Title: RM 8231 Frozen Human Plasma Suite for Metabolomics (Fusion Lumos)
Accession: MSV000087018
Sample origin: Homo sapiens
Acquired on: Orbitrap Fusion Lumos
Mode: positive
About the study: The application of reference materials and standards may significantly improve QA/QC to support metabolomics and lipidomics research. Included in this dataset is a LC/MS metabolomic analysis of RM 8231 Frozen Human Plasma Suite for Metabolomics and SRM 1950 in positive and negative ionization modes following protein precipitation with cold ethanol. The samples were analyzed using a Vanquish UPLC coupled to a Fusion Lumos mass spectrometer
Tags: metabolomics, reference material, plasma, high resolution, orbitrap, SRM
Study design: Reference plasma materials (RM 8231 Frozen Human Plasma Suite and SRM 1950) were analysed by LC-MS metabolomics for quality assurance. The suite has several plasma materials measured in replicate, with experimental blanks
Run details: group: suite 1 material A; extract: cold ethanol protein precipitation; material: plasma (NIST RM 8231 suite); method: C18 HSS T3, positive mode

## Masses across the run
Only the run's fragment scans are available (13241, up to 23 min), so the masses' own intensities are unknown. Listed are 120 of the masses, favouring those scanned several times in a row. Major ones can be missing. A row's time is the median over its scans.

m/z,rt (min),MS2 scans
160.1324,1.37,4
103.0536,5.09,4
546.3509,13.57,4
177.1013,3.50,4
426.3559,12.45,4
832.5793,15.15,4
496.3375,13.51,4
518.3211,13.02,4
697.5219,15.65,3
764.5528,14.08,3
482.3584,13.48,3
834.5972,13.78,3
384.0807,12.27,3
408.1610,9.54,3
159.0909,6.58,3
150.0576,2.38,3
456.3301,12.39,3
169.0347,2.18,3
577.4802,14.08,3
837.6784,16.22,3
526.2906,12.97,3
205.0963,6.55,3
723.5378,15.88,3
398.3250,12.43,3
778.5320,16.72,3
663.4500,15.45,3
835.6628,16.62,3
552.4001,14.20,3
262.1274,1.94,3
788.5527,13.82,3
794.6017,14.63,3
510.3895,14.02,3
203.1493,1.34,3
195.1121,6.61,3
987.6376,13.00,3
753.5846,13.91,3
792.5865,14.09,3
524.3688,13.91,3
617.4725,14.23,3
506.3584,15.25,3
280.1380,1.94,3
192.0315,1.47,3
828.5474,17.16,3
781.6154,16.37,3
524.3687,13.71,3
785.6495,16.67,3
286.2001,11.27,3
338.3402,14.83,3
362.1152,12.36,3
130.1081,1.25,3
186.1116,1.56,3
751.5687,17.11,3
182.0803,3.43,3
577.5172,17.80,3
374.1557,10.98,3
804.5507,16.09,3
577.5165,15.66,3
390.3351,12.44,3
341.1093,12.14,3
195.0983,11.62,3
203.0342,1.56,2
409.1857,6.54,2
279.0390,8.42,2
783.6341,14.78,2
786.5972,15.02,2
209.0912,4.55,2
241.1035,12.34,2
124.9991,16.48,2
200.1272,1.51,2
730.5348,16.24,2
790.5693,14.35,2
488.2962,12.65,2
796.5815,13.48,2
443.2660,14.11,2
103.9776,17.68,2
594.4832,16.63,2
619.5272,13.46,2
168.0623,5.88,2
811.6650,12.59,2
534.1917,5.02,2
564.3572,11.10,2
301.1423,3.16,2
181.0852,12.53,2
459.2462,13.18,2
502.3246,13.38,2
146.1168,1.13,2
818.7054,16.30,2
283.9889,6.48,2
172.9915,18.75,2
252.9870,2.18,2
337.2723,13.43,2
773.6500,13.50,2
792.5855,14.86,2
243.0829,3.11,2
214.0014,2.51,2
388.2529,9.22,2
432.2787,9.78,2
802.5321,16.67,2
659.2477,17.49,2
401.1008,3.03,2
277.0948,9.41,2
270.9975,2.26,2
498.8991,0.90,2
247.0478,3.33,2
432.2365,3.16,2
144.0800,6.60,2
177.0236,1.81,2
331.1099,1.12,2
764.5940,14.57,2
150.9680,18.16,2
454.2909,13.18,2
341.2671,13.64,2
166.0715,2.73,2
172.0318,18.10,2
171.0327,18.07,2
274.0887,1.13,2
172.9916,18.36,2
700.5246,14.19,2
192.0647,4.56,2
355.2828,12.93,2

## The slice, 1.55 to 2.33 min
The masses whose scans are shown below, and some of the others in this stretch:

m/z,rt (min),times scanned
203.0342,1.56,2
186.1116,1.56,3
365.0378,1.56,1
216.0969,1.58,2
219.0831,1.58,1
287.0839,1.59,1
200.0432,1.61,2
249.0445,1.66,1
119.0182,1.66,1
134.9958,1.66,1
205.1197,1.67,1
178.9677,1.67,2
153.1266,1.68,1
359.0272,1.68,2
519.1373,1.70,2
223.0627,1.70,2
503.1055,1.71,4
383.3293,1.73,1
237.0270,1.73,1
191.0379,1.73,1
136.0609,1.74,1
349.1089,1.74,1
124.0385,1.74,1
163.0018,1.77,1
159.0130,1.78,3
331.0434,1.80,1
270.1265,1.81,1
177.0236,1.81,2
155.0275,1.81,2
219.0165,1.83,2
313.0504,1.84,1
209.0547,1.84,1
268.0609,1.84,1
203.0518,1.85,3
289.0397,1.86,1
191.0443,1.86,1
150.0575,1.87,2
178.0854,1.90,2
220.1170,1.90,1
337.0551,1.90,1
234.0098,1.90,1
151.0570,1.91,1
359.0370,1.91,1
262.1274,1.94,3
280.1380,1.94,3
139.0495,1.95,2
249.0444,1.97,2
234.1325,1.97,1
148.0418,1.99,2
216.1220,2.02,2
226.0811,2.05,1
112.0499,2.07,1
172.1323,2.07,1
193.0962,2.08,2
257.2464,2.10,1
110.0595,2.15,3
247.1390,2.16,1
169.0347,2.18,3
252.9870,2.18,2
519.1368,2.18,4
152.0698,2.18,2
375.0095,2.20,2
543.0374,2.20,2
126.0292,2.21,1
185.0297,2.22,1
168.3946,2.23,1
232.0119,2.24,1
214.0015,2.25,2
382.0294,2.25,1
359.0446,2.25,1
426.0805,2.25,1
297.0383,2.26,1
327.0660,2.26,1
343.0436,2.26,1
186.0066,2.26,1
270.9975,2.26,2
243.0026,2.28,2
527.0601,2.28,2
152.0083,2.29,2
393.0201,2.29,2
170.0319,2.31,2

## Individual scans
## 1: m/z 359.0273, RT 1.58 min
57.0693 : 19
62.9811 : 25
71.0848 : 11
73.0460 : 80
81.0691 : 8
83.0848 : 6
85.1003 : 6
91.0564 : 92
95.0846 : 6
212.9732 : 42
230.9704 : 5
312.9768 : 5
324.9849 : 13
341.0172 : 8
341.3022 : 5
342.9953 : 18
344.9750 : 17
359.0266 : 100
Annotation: By mass alone: 95.0846 C7H11+, 85.1003 C6H13+, 83.0848 C6H11+, 81.0691 C6H9+, 71.0848 C5H11+, 57.0693 C4H9+.

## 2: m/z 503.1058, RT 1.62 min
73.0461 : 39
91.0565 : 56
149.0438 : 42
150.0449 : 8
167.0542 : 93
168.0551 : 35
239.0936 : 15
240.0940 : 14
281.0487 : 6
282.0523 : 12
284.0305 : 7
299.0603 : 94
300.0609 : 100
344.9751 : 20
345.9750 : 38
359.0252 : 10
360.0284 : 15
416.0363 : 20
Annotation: Likely siloxane background ion. (p = 0.95)

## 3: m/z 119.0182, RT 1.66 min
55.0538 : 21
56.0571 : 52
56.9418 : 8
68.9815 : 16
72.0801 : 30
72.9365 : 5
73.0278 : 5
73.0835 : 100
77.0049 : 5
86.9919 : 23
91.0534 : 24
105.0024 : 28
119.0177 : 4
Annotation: Likely magnesium adduct ion: MgC2H7O4+. A better scan would help confirm this. (p = 0.85)

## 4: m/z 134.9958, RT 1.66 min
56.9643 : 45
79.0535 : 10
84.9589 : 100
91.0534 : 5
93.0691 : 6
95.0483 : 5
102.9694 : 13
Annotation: Likely calcium adduct ion: CaC2H7O4+. (p = 0.78)

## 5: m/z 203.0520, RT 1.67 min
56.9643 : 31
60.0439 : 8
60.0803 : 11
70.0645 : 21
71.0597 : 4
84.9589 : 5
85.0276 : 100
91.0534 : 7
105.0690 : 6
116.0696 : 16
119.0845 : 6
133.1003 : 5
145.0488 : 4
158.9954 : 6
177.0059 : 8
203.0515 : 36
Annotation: By mass alone: 105.0690 C8H9+, 91.0534 C7H7+, 60.0439 C2H6NO+.

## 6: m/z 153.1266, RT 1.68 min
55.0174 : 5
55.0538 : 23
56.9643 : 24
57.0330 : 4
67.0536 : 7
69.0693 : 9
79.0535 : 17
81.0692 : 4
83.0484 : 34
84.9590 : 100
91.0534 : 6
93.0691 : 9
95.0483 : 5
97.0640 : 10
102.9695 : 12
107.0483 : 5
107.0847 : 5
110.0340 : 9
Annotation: C10H17O+; most likely C10H16O as [M+H]+. No structure assigned. Some main peaks are unassigned, so the spectrum may be mixed.

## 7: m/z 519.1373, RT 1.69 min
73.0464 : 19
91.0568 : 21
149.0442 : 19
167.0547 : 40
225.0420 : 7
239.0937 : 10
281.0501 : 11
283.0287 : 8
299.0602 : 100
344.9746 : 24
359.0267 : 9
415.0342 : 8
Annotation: By mass alone: 167.0547 C6H7N4O2+, 149.0442 C6H5N4O+.

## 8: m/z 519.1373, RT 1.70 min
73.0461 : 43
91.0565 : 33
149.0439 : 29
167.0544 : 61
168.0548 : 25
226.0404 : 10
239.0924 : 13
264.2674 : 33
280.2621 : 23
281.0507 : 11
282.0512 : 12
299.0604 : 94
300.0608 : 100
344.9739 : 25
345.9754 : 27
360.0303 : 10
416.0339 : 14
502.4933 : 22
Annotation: Unassigned.

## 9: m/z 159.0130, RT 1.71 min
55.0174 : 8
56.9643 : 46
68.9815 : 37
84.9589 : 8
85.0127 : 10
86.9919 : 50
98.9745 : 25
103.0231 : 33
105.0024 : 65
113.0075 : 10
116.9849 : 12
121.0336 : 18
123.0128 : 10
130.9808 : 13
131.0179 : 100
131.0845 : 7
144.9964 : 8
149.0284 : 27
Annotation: Likely magnesium adduct ion: MgC4H7O5+. (p = 0.57)

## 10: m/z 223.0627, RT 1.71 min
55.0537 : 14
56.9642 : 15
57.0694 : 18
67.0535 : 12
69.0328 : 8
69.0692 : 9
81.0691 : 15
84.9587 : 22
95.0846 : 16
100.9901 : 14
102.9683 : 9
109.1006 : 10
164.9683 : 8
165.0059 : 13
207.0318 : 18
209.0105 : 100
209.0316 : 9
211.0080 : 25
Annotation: By mass alone: 95.0846 C7H11+, 81.0691 C6H9+, 69.0692 C5H9+, 69.0328 C4H5O+, 67.0535 C5H7+, 57.0694 C4H9+, 55.0537 C4H7+.

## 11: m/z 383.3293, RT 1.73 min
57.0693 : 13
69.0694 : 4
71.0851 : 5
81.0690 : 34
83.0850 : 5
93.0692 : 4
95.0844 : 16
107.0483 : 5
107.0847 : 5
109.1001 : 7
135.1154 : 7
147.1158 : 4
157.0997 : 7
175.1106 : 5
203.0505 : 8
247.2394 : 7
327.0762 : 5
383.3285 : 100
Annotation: [M+H]+ of C27H42O; a weak lead is 3,5-cholestadien-7-one, CC(C)CCCC(C)C1CCC2C3C(=O)C=C4C=CCCC4(C)C3CCC12C or something close to it. (p = 0.51). Class: Steroids and steroid derivatives.
Candidates for C27H42O [M+H]+, with the chance of each: 3,5-cholestadien-7-one, CC(C)CCCC(C)C1CCC2C3C(=O)C=C4C=CCCC4(C)C3CCC12C, p=41% | CC(C)CCCC(C)C1CCC2C3=CC=C4CC(=O)CCC4(C)C3CCC21C, p=20% | CC(C)CCCC(C)C1CCC2C3=CC(=O)C4CC=CCC4(C)C3CCC21C, p=6% | none of these, p=33%
Fragment ions: 57.0693 = C4H9+ | 69.0694 = C5H9+ | 71.0851 = C5H11+ | 81.0690 = C6H9+ | 83.0850 = C6H11+ | 93.0692 = C7H9+ | 95.0844 = C7H11+ | 107.0483 = C7H7O+ | 107.0847 = C8H11+ | 109.1001 = C8H13+ | 135.1154 = C10H15+ | 147.1158 = C11H15+ | 157.0997 = C12H13+ | 175.1106 = C12H15O+ | 247.2394 = C18H31+ | 383.3285 = C27H43O+ (precursor)

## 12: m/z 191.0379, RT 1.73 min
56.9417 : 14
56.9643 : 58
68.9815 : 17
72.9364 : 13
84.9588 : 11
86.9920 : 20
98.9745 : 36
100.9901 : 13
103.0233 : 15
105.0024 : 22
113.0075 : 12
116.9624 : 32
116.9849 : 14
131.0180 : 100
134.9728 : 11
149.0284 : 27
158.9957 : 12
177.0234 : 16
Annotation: Not annotated.

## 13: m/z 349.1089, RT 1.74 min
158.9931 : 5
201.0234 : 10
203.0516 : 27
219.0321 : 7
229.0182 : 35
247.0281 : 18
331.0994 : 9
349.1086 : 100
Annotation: C12H22NaO10+; most likely C12H22O10 as [M+Na]+. No structure assigned. (p = 0.98).
Candidates for C12H22O10 [M+Na]+, with the chance of each: Neohesperidose, CC1OC(OC2C(O)OC(CO)C(O)C2O)C(O)C(O)C1O, p=25% | beta-Fucp-(1->3)-Glcp, CC1OC(OC2C(O)C(O)OC(CO)C2O)C(O)C(O)C1O, p=13% | Robinose, CC1OC(OCC2OC(O)C(O)C(O)C2O)C(O)C(O)C1O, p=5% | 3-O-a-Fucopyranosyl-glucose, CC1OC(OC(C(O)C=O)C(O)C(O)CO)C(O)C(O)C1O, p=5% | beta-Glcp-(1->3)-Fucp, CC1OC(O)C(O)C(OC2OC(CO)C(O)C(O)C2O)C1O, p=4% | none of these, p=48%
Fragment ions: 203.0516 = C6H12NaO6+ | 349.1086 = C12H22NaO10+ (precursor)

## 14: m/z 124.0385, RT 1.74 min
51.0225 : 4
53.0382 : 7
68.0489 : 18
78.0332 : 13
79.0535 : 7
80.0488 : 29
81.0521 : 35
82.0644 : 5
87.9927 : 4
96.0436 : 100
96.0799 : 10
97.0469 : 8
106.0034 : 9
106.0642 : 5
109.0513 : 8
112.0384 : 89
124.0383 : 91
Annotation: C6H6NO2+; most likely C6H5NO2 as [M+H]+. No structure assigned. (p = 0.81).
Fragment ions: 51.0225 = C4H3+ (loss of C2H3NO2) | 53.0382 = C4H5+ (loss of C2HNO2) | 68.0489 = C4H6N+ (loss of C2O2) | 78.0332 = C5H4N+ (loss of CH2O2) | 80.0488 = C5H6N+ (loss of CO2) | 96.0436 = C5H6NO+ (loss of CO) | 124.0383 = C6H6NO2+ (precursor)

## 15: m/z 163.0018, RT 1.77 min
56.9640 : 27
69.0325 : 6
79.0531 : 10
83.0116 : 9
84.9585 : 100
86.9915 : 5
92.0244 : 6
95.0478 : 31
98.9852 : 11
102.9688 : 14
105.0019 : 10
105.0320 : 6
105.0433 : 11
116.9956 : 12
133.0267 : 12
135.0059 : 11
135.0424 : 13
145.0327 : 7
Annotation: Likely calcium adduct ion: CaC2H7N2O4+. (p = 0.62)

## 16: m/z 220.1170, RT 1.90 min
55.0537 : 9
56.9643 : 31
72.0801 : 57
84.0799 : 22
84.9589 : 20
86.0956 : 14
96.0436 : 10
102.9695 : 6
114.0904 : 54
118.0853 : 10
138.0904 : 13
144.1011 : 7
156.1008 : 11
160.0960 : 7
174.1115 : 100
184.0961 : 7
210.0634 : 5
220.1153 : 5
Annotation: C9H18NO5+; most likely C9H17NO5 as [M+H]+. No structure assigned. (p = 0.98). Class: Carboxylic acids and derivatives.
Fragment ions: 55.0537 = C4H7+ | 72.0801 = C4H10N+ | 84.0799 = C5H10N+ | 86.0956 = C5H12N+ | 96.0436 = C5H6NO+ | 114.0904 = C6H12NO+ | 118.0853 = C5H12NO2+ | 138.0904 = C8H12NO+ | 144.1011 = C7H14NO2+ (loss of C2H4O3) | 156.1008 = C8H14NO2+ (loss of CH2O2 + H2O) | 160.0960 = C7H14NO3+ (loss of C2H4O2) | 174.1115 = C8H16NO3+ (loss of CH2O2) | 184.0961 = C9H14NO3+ (loss of 2 H2O) | 220.1153 = C9H18NO5+ (precursor)

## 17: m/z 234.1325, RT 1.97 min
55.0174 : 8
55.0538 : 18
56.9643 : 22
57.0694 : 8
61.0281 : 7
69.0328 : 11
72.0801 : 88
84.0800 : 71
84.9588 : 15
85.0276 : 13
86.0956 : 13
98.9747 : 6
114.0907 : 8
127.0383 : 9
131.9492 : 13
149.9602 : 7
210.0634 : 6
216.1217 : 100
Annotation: The ion is C10H20NO5+. (p = 0.99).
Fragment ions: 55.0174 = C3H3O+ | 55.0538 = C4H7+ | 57.0694 = C4H9+ | 61.0281 = C2H5O2+ | 69.0328 = C4H5O+ | 72.0801 = C4H10N+ | 84.0800 = C5H10N+ | 85.0276 = C4H5O2+ | 86.0956 = C5H12N+ | 114.0907 = C6H12NO+ | 127.0383 = C6H7O3+ | 216.1217 = C10H18NO4+ (loss of H2O)

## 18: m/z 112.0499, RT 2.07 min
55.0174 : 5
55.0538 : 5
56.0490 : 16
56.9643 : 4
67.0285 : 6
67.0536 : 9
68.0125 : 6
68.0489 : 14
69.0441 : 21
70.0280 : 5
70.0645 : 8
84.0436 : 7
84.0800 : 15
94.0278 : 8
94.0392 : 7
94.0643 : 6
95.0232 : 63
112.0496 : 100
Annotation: The ion is C4H6N3O+. (p = 1.00). Class: Diazines. Possibly formed in the source.
Fragment ions: 55.0174 = C3H3O+ (loss of CH3N3) | 56.0490 = C3H6N+ (loss of CN2O) | 67.0285 = C3H3N2+ (loss of CH3NO) | 68.0125 = C3H2NO+ (loss of CH4N2) | 69.0441 = C3H5N2+ (loss of HNCO) | 70.0280 = C3H4NO+ (loss of CH2N2) | 94.0392 = C4H4N3+ (loss of H2O) | 95.0232 = C4H3N2O+ (loss of NH3) | 112.0496 = C4H6N3O+ (precursor)

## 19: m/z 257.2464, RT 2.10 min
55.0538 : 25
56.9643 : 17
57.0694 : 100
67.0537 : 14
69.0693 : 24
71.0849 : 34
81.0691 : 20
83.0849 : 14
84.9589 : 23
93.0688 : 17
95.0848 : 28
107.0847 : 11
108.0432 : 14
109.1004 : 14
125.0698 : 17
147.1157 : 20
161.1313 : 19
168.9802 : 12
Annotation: The ion is C16H33O2+. (p = 1.00).
Candidates for C16H32O2 [M+H]+, with the chance of each: Palmitic acid, CCCCCCCCCCCCCCCC(=O)O, p=7% | none of these, p=93%
Fragment ions: 55.0538 = C4H7+ | 57.0694 = C4H9+ | 67.0537 = C5H7+ | 69.0693 = C5H9+ | 71.0849 = C5H11+ | 81.0691 = C6H9+ | 83.0849 = C6H11+ | 93.0688 = C7H9+ | 95.0848 = C7H11+ | 107.0847 = C8H11+ | 109.1004 = C8H13+

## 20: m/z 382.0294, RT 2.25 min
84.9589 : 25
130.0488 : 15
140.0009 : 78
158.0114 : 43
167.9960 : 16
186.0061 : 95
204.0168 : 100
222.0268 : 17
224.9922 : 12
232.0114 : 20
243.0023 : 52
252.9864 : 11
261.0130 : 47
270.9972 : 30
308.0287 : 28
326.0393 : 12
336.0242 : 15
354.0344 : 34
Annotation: Precursor loses CO to 354.0344, C2H2O3 to 308.0287, C5H7NO3 to 252.9864. By mass alone: 130.0488 C5H8NO3+.

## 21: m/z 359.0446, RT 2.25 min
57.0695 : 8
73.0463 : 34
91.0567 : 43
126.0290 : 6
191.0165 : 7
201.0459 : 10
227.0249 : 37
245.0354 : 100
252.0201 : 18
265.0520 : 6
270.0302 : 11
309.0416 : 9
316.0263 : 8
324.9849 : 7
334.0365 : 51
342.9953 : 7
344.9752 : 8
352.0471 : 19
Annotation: [2M+Na]+ of C5H4N4O3; best candidate, uncertain: Uric acid, O=c1[nH]c(=O)c2[nH]c(O)nc2[nH]1. Another ion of the same compound would help confirm this. (p = 0.51).
Fragment ions: 126.0290 = C4H4N3O2+ | 191.0165 = C5H4N4NaO3+ | 334.0365 = C8H7N8NaO6+•

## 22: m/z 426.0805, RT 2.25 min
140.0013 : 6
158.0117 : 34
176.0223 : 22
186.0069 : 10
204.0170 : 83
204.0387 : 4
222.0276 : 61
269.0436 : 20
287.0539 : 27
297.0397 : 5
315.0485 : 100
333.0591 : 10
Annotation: Likely metal adduct ion. (p = 0.50)

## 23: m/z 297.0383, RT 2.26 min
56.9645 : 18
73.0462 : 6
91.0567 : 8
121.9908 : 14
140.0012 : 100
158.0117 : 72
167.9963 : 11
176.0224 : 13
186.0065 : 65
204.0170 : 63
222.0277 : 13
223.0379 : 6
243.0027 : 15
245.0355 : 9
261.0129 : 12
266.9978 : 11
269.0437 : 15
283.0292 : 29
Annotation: Likely calcium adduct ion: CaC10H13N2O6+. (p = 0.70)

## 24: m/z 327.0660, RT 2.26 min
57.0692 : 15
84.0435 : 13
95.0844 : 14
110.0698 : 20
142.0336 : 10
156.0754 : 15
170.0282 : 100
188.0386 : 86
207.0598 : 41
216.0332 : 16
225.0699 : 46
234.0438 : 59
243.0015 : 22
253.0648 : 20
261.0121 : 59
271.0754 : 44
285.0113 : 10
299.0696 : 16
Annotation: Precursor loses CO to 299.0696, C2H2O3 to 253.0648. By mass alone: 95.0844 C7H11+, 84.0435 C4H6NO+, 57.0692 C4H9+. Formula candidates: C9H15N2O11+ 0.13.

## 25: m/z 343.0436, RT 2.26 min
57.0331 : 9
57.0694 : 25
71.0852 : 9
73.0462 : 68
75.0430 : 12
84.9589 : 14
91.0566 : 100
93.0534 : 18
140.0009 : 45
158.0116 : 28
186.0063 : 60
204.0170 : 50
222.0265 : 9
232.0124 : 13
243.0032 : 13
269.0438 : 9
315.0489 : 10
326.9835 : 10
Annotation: Precursor loses CO to 315.0489. By mass alone: 93.0534 C3H9O3+, 75.0430 C3H7O2+, 71.0852 C5H11+, 57.0694 C4H9+, 57.0331 C3H5O+.

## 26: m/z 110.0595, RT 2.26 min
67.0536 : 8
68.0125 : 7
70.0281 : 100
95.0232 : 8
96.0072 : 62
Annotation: Ion formula probably C6H8NO+. (p = 0.59).
Fragment ions: 67.0536 = C5H7+ (loss of HNCO) | 68.0125 = C3H2NO+ (loss of C3H6) | 70.0281 = C3H4NO+ (loss of C3H4)

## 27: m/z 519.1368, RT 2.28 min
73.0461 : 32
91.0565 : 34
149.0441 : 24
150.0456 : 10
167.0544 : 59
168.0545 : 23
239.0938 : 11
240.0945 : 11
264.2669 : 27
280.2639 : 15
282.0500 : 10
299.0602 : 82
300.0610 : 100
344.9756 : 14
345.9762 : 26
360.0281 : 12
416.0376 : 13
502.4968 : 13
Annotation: Likely siloxane background ion. A better scan would help confirm this. (p = 0.93)

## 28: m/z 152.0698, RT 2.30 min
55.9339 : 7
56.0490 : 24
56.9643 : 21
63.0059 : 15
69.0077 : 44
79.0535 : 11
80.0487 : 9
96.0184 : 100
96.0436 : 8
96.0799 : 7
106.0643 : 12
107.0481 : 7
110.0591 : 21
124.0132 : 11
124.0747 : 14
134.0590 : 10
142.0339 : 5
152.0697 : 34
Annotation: The ion is C8H10NO2+. A better scan would help confirm this. Some main peaks are unassigned, so the spectrum may be mixed.

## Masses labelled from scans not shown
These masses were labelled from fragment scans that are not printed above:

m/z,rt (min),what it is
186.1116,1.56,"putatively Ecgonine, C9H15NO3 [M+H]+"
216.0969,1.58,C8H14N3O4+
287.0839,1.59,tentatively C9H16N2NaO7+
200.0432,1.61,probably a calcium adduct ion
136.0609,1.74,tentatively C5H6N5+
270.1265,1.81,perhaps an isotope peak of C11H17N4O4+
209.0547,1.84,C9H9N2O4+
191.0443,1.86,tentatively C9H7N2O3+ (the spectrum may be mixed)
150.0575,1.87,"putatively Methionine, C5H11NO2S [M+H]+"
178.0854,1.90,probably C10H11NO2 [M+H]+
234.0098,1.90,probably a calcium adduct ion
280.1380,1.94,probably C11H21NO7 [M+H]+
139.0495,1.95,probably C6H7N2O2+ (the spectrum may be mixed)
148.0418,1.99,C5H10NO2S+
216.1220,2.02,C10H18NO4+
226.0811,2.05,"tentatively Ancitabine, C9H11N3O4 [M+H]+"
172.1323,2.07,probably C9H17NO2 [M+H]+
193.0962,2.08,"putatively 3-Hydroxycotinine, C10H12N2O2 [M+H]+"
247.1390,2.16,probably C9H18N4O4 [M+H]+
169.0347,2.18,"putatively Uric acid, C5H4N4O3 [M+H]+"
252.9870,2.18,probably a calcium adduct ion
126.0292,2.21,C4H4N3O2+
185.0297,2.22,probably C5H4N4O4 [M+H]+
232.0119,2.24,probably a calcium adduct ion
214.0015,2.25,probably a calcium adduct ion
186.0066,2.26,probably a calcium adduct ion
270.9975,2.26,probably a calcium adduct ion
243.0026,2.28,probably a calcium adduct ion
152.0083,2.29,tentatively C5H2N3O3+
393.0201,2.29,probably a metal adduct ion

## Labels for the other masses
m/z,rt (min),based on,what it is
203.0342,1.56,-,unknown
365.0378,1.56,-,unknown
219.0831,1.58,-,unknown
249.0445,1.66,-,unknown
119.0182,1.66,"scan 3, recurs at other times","probably a magnesium adduct ion (perhaps background, or a peak's tail)"
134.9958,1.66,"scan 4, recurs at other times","probably a calcium adduct ion (perhaps background, or a peak's tail)"
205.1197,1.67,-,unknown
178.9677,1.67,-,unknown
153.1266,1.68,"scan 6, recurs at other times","probably C10H16O [M+H]+ (the spectrum may be mixed) (perhaps background, or a peak's tail)"
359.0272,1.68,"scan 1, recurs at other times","unknown (perhaps background, or a peak's tail)"
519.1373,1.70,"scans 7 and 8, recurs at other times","unknown (perhaps background, or a peak's tail)"
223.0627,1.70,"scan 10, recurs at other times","unknown (perhaps background, or a peak's tail)"
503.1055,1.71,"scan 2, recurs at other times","probably a siloxane background ion (perhaps background, or a peak's tail)"
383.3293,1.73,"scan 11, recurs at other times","tentatively 3,5-cholestadien-7-one or an isomer, C27H42O [M+H]+ (perhaps background, or a peak's tail)"
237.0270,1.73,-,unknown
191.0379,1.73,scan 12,unknown
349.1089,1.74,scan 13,probably C12H22O10 [M+Na]+
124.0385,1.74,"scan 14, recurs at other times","probably C6H5NO2 [M+H]+ (perhaps background, or a peak's tail)"
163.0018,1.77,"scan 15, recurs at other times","probably a calcium adduct ion (perhaps background, or a peak's tail)"
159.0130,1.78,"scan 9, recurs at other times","probably a magnesium adduct ion (perhaps background, or a peak's tail)"
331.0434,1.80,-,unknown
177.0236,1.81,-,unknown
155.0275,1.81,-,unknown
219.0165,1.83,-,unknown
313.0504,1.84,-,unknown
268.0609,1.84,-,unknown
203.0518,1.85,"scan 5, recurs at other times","unknown (perhaps background, or a peak's tail)"
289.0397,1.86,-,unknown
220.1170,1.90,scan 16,probably C9H17NO5 [M+H]+
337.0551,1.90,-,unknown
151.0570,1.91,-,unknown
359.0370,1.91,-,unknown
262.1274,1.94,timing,probably [M+H-H2O]+ of the molecule that gives 280.1380 (C11H21NO7)
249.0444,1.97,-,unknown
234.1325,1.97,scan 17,C10H20NO5+
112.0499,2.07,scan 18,C4H6N3O+
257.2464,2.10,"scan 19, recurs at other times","C16H33O2+ (perhaps background, or a peak's tail)"
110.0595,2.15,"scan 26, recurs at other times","tentatively C6H8NO+ (perhaps background, or a peak's tail)"
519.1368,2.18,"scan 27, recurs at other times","probably a siloxane background ion (perhaps background, or a peak's tail)"
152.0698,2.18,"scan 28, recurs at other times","probably C8H10NO2+ (the spectrum may be mixed) (perhaps background, or a peak's tail)"
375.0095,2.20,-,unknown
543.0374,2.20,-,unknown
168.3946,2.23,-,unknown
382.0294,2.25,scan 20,unknown
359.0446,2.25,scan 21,"tentatively Uric acid, C5H4N4O3 [2M+Na]+"
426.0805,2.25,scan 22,probably a metal adduct ion
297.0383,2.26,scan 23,probably a calcium adduct ion
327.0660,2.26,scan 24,unknown
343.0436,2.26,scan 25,unknown
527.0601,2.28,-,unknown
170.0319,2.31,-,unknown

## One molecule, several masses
- At 1.94 min, 2 masses probably come from one molecule, C11H21NO7: 280.1380 [M+H]+ and 262.1274 [M+H-H2O]+.